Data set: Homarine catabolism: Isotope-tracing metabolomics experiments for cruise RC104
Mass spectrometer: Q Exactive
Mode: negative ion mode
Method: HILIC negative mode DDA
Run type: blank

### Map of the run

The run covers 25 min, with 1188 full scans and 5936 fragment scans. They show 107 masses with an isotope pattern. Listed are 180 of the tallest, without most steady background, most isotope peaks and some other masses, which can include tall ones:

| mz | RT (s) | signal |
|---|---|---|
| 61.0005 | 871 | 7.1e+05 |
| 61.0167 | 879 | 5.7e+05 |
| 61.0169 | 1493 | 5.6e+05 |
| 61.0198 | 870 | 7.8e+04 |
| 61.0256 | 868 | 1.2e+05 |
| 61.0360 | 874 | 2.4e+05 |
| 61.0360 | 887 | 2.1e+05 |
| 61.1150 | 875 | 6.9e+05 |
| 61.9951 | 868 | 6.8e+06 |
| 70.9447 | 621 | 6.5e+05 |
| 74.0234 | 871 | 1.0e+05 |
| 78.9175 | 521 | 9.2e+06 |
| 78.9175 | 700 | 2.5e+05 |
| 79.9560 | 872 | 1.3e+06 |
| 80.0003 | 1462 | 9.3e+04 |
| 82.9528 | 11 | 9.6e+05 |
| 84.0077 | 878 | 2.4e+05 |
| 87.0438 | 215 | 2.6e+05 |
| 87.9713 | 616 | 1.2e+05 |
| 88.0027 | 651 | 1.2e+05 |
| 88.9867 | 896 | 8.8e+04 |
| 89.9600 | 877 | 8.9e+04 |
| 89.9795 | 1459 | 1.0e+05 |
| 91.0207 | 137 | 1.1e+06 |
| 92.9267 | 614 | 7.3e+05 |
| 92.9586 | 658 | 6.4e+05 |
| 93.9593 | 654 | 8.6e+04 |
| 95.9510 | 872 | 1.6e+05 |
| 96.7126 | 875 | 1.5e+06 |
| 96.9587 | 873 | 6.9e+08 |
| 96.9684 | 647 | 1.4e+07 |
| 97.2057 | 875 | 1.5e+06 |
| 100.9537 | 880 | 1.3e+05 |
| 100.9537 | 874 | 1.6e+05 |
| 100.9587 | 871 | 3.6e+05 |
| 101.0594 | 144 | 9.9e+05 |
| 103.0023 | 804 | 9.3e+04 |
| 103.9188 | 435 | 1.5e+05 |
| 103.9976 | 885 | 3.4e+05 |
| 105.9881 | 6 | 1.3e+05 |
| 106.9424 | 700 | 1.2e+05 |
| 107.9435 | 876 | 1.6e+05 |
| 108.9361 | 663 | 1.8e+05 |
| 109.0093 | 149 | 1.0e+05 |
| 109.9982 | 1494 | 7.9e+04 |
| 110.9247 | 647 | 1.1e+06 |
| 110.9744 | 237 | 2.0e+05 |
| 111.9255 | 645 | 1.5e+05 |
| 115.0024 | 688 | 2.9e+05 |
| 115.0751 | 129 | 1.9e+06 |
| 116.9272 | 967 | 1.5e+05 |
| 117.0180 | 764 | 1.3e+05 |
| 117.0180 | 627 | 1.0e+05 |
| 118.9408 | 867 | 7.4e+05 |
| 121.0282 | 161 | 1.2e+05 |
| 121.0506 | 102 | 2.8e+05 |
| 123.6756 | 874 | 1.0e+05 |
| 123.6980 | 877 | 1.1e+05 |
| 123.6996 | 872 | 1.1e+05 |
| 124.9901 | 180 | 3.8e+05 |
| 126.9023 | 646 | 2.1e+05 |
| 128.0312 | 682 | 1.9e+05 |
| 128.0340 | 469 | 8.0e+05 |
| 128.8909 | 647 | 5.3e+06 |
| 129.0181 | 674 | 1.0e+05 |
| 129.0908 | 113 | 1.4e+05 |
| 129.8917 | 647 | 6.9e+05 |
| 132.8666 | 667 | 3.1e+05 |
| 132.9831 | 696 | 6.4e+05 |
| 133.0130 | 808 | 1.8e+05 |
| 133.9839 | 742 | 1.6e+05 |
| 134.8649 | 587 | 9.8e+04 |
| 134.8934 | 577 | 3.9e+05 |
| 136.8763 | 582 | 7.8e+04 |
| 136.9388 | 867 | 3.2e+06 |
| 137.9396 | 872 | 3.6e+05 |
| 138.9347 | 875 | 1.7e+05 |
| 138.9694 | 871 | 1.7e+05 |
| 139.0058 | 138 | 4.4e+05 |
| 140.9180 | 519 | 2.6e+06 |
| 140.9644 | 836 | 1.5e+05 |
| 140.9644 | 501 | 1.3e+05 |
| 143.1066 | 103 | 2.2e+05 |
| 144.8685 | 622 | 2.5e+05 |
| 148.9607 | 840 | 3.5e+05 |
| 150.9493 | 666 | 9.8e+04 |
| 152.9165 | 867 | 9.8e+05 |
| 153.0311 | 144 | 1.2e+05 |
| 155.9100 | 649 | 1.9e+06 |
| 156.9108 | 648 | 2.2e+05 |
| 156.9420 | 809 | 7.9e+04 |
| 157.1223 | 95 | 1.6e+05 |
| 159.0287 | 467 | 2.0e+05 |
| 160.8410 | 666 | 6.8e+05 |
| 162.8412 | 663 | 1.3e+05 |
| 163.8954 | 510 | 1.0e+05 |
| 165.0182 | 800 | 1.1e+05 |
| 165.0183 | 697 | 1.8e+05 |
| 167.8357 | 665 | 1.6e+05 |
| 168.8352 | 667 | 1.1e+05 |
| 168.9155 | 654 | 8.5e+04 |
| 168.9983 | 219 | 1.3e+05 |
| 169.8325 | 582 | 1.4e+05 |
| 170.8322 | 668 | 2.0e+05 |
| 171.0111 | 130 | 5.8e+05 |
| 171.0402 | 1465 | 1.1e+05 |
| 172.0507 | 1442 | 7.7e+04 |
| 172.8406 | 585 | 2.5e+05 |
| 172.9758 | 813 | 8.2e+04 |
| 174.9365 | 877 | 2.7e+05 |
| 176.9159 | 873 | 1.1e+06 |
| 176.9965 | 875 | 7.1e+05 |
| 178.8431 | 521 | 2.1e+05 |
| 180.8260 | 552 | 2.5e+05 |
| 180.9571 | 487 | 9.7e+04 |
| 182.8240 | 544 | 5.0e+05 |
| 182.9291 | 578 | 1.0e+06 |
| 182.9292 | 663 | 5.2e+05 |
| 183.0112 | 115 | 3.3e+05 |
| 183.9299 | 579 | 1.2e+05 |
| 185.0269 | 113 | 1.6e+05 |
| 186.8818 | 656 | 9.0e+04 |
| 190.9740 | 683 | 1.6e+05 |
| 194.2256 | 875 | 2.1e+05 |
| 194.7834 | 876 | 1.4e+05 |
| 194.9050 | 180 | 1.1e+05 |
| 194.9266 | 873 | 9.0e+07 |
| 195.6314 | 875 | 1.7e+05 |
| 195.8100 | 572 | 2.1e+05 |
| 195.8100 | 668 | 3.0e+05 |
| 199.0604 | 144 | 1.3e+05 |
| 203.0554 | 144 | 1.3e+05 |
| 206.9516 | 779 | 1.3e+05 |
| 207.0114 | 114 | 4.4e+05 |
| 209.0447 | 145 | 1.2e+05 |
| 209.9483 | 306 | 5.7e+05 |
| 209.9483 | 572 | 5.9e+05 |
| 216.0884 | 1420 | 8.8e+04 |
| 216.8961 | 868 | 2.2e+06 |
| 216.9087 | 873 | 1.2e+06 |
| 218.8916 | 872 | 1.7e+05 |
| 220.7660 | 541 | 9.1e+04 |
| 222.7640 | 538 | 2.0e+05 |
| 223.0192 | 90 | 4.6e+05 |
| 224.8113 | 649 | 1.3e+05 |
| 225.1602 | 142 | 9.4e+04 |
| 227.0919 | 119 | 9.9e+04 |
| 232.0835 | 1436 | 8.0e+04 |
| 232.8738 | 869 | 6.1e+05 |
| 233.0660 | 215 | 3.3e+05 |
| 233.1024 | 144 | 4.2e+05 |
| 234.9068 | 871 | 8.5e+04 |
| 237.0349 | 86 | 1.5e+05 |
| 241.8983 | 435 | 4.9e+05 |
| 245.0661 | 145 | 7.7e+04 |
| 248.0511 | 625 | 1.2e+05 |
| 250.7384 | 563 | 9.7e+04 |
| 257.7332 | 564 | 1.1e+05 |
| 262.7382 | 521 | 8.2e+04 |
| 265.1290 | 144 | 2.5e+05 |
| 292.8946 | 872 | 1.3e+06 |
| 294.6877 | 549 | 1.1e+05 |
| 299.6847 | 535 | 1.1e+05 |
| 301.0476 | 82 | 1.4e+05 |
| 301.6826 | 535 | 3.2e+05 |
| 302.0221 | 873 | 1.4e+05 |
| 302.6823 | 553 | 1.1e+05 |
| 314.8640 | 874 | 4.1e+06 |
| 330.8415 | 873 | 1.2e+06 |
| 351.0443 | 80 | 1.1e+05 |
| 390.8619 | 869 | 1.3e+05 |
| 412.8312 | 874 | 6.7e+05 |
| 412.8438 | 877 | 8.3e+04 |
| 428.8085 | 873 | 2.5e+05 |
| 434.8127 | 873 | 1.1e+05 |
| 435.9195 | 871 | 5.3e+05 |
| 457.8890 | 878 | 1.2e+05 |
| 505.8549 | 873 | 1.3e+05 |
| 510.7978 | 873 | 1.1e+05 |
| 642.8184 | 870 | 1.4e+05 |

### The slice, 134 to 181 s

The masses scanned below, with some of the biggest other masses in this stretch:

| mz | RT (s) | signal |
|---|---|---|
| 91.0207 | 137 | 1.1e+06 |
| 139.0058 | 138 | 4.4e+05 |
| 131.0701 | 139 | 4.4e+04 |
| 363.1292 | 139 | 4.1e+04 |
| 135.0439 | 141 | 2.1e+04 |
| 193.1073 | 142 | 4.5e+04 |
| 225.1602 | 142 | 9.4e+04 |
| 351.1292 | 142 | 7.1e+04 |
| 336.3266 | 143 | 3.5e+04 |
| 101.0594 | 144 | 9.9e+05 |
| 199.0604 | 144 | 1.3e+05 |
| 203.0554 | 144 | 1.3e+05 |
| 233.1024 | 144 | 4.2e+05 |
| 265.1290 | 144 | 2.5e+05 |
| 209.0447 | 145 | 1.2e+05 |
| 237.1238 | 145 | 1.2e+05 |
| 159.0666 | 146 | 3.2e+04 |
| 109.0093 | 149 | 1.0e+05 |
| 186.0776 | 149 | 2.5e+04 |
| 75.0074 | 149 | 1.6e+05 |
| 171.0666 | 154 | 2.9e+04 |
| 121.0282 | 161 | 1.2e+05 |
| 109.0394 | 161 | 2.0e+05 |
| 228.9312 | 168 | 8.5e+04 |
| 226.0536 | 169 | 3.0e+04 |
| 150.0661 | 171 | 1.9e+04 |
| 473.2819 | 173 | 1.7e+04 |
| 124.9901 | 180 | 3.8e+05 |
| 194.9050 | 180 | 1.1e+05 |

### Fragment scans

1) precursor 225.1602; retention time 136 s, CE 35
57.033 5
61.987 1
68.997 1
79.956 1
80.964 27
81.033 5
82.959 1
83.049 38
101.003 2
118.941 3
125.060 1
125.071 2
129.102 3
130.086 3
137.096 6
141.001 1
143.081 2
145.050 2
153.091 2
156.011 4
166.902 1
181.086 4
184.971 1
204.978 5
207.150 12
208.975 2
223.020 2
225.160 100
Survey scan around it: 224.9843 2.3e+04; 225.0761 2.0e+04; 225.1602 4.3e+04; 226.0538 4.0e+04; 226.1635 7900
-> The ion is C12H21N2O2-. A better scan would help confirm this.

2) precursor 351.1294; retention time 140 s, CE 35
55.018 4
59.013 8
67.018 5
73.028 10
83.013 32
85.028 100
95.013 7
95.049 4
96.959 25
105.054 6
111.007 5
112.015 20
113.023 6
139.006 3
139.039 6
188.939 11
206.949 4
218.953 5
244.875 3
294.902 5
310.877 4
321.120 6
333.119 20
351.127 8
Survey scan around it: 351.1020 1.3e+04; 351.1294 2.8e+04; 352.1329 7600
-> Tentative composition C14H23O10-.

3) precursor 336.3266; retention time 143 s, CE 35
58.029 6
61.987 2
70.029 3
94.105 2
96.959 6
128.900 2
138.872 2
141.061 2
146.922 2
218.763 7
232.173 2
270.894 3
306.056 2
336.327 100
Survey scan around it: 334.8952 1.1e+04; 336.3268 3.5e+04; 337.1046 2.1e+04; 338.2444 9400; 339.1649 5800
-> Tentative composition C22H42NO-. A better scan would help confirm this.

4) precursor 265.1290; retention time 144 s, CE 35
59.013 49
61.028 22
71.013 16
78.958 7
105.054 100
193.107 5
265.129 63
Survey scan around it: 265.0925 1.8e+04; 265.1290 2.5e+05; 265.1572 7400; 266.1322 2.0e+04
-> Likely formula C11H22O7 ([M-H]-, ion C11H21O7-).

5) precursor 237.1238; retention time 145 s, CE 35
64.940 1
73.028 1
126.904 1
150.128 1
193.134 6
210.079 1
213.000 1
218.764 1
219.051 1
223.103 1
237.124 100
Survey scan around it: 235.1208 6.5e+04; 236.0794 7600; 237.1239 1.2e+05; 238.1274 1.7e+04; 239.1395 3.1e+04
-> The ion is C12H17N2O3-. A better scan would help confirm this.

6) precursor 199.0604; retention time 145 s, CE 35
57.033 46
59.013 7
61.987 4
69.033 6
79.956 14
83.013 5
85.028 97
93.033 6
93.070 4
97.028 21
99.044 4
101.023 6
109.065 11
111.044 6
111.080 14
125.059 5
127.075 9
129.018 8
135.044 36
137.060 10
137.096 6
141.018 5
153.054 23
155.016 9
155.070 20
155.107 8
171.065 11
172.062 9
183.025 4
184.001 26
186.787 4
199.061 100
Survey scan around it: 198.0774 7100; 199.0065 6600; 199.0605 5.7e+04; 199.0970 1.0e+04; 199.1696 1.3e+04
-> Neutral losses: CO to 171.065, CO2 to 155.070, CH2O2 to 153.054, CH2O2 + H2O to 135.044.

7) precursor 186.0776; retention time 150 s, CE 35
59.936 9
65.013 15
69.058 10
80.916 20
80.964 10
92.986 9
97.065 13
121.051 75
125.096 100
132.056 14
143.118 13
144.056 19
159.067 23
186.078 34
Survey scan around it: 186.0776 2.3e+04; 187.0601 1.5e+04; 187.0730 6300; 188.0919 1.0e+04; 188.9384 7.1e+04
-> The ion is C9H8N5-. A better scan would help confirm this.

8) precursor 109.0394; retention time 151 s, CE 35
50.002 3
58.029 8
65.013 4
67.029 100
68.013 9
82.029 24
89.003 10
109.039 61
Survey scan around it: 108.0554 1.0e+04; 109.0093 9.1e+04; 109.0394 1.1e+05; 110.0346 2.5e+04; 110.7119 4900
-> Neutral losses: HCN to 82.029, C2H2O to 67.029.

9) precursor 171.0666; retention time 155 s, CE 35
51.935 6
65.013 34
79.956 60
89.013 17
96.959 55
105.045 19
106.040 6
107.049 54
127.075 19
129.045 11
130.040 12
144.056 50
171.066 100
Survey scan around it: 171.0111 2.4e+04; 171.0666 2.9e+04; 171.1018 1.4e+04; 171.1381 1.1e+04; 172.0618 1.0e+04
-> The ion is C9H7N4-. May be an in-source fragment. The spectrum may be mixed.

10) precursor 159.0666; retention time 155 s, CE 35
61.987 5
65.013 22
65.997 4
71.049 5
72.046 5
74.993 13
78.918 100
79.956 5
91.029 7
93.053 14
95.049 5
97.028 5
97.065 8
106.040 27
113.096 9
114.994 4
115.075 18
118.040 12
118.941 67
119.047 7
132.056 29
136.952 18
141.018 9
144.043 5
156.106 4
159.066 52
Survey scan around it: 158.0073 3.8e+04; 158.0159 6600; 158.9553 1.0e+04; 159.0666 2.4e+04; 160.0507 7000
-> Neutral losses: HCN to 132.056.

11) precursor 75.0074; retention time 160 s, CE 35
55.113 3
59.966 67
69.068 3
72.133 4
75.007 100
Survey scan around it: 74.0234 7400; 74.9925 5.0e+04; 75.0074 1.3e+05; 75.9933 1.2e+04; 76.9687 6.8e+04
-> Reads as inorganic or metal-containing ion. A better scan would help confirm this.

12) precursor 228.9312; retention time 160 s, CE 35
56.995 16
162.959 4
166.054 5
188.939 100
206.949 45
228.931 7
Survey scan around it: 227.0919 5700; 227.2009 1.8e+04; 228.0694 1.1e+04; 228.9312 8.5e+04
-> Reads as inorganic or metal-containing ion.

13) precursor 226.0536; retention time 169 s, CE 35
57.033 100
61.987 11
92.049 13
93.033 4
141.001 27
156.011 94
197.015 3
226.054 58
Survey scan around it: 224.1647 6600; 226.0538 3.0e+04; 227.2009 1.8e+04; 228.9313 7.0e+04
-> The ion is C10H12NO3S-.

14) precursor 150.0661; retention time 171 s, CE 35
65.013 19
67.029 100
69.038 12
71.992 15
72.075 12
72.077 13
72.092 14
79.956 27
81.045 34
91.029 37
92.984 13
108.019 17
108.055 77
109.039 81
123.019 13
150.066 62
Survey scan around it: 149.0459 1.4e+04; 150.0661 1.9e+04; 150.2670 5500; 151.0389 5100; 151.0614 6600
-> Neutral losses: C2H2O to 108.055, C3H6 to 108.019.

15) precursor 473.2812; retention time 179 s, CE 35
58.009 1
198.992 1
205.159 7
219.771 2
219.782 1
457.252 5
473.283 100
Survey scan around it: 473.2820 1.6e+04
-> Tentative composition C28H42O4P-. A better scan would help confirm this.

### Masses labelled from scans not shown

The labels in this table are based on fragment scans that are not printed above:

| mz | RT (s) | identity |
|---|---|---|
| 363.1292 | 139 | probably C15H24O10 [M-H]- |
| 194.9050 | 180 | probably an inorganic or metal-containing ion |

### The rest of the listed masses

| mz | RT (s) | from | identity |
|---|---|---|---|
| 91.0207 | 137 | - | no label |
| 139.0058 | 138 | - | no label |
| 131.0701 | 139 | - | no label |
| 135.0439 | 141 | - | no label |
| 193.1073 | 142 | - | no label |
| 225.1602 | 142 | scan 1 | probably C12H21N2O2- |
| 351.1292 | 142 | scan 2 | tentatively C14H23O10- |
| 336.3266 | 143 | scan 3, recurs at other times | tentatively C22H42NO- (perhaps background, or a peak's tail) |
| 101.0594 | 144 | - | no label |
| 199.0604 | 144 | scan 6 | no label |
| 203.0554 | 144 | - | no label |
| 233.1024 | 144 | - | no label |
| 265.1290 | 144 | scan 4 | probably C11H22O7 [M-H]- |
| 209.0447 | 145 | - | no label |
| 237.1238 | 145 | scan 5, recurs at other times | probably C12H17N2O3- (perhaps background, or a peak's tail) |
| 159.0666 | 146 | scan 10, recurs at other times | no label (perhaps background, or a peak's tail) |
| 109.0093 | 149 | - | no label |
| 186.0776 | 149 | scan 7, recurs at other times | probably C9H8N5- (perhaps background, or a peak's tail) |
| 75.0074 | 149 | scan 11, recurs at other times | probably an inorganic or metal-containing ion (perhaps background, or a peak's tail) |
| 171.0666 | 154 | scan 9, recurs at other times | probably C9H7N4- (the spectrum may be mixed) (perhaps background, or a peak's tail) |
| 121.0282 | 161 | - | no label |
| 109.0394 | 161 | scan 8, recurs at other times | no label (perhaps background, or a peak's tail) |
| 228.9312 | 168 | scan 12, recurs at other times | probably an inorganic or metal-containing ion (perhaps background, or a peak's tail) |
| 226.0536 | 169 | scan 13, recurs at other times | probably C10H12NO3S- (perhaps background, or a peak's tail) |
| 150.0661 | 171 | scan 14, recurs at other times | no label (perhaps background, or a peak's tail) |
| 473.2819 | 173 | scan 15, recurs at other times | tentatively C28H42O4P- (perhaps background, or a peak's tail) |
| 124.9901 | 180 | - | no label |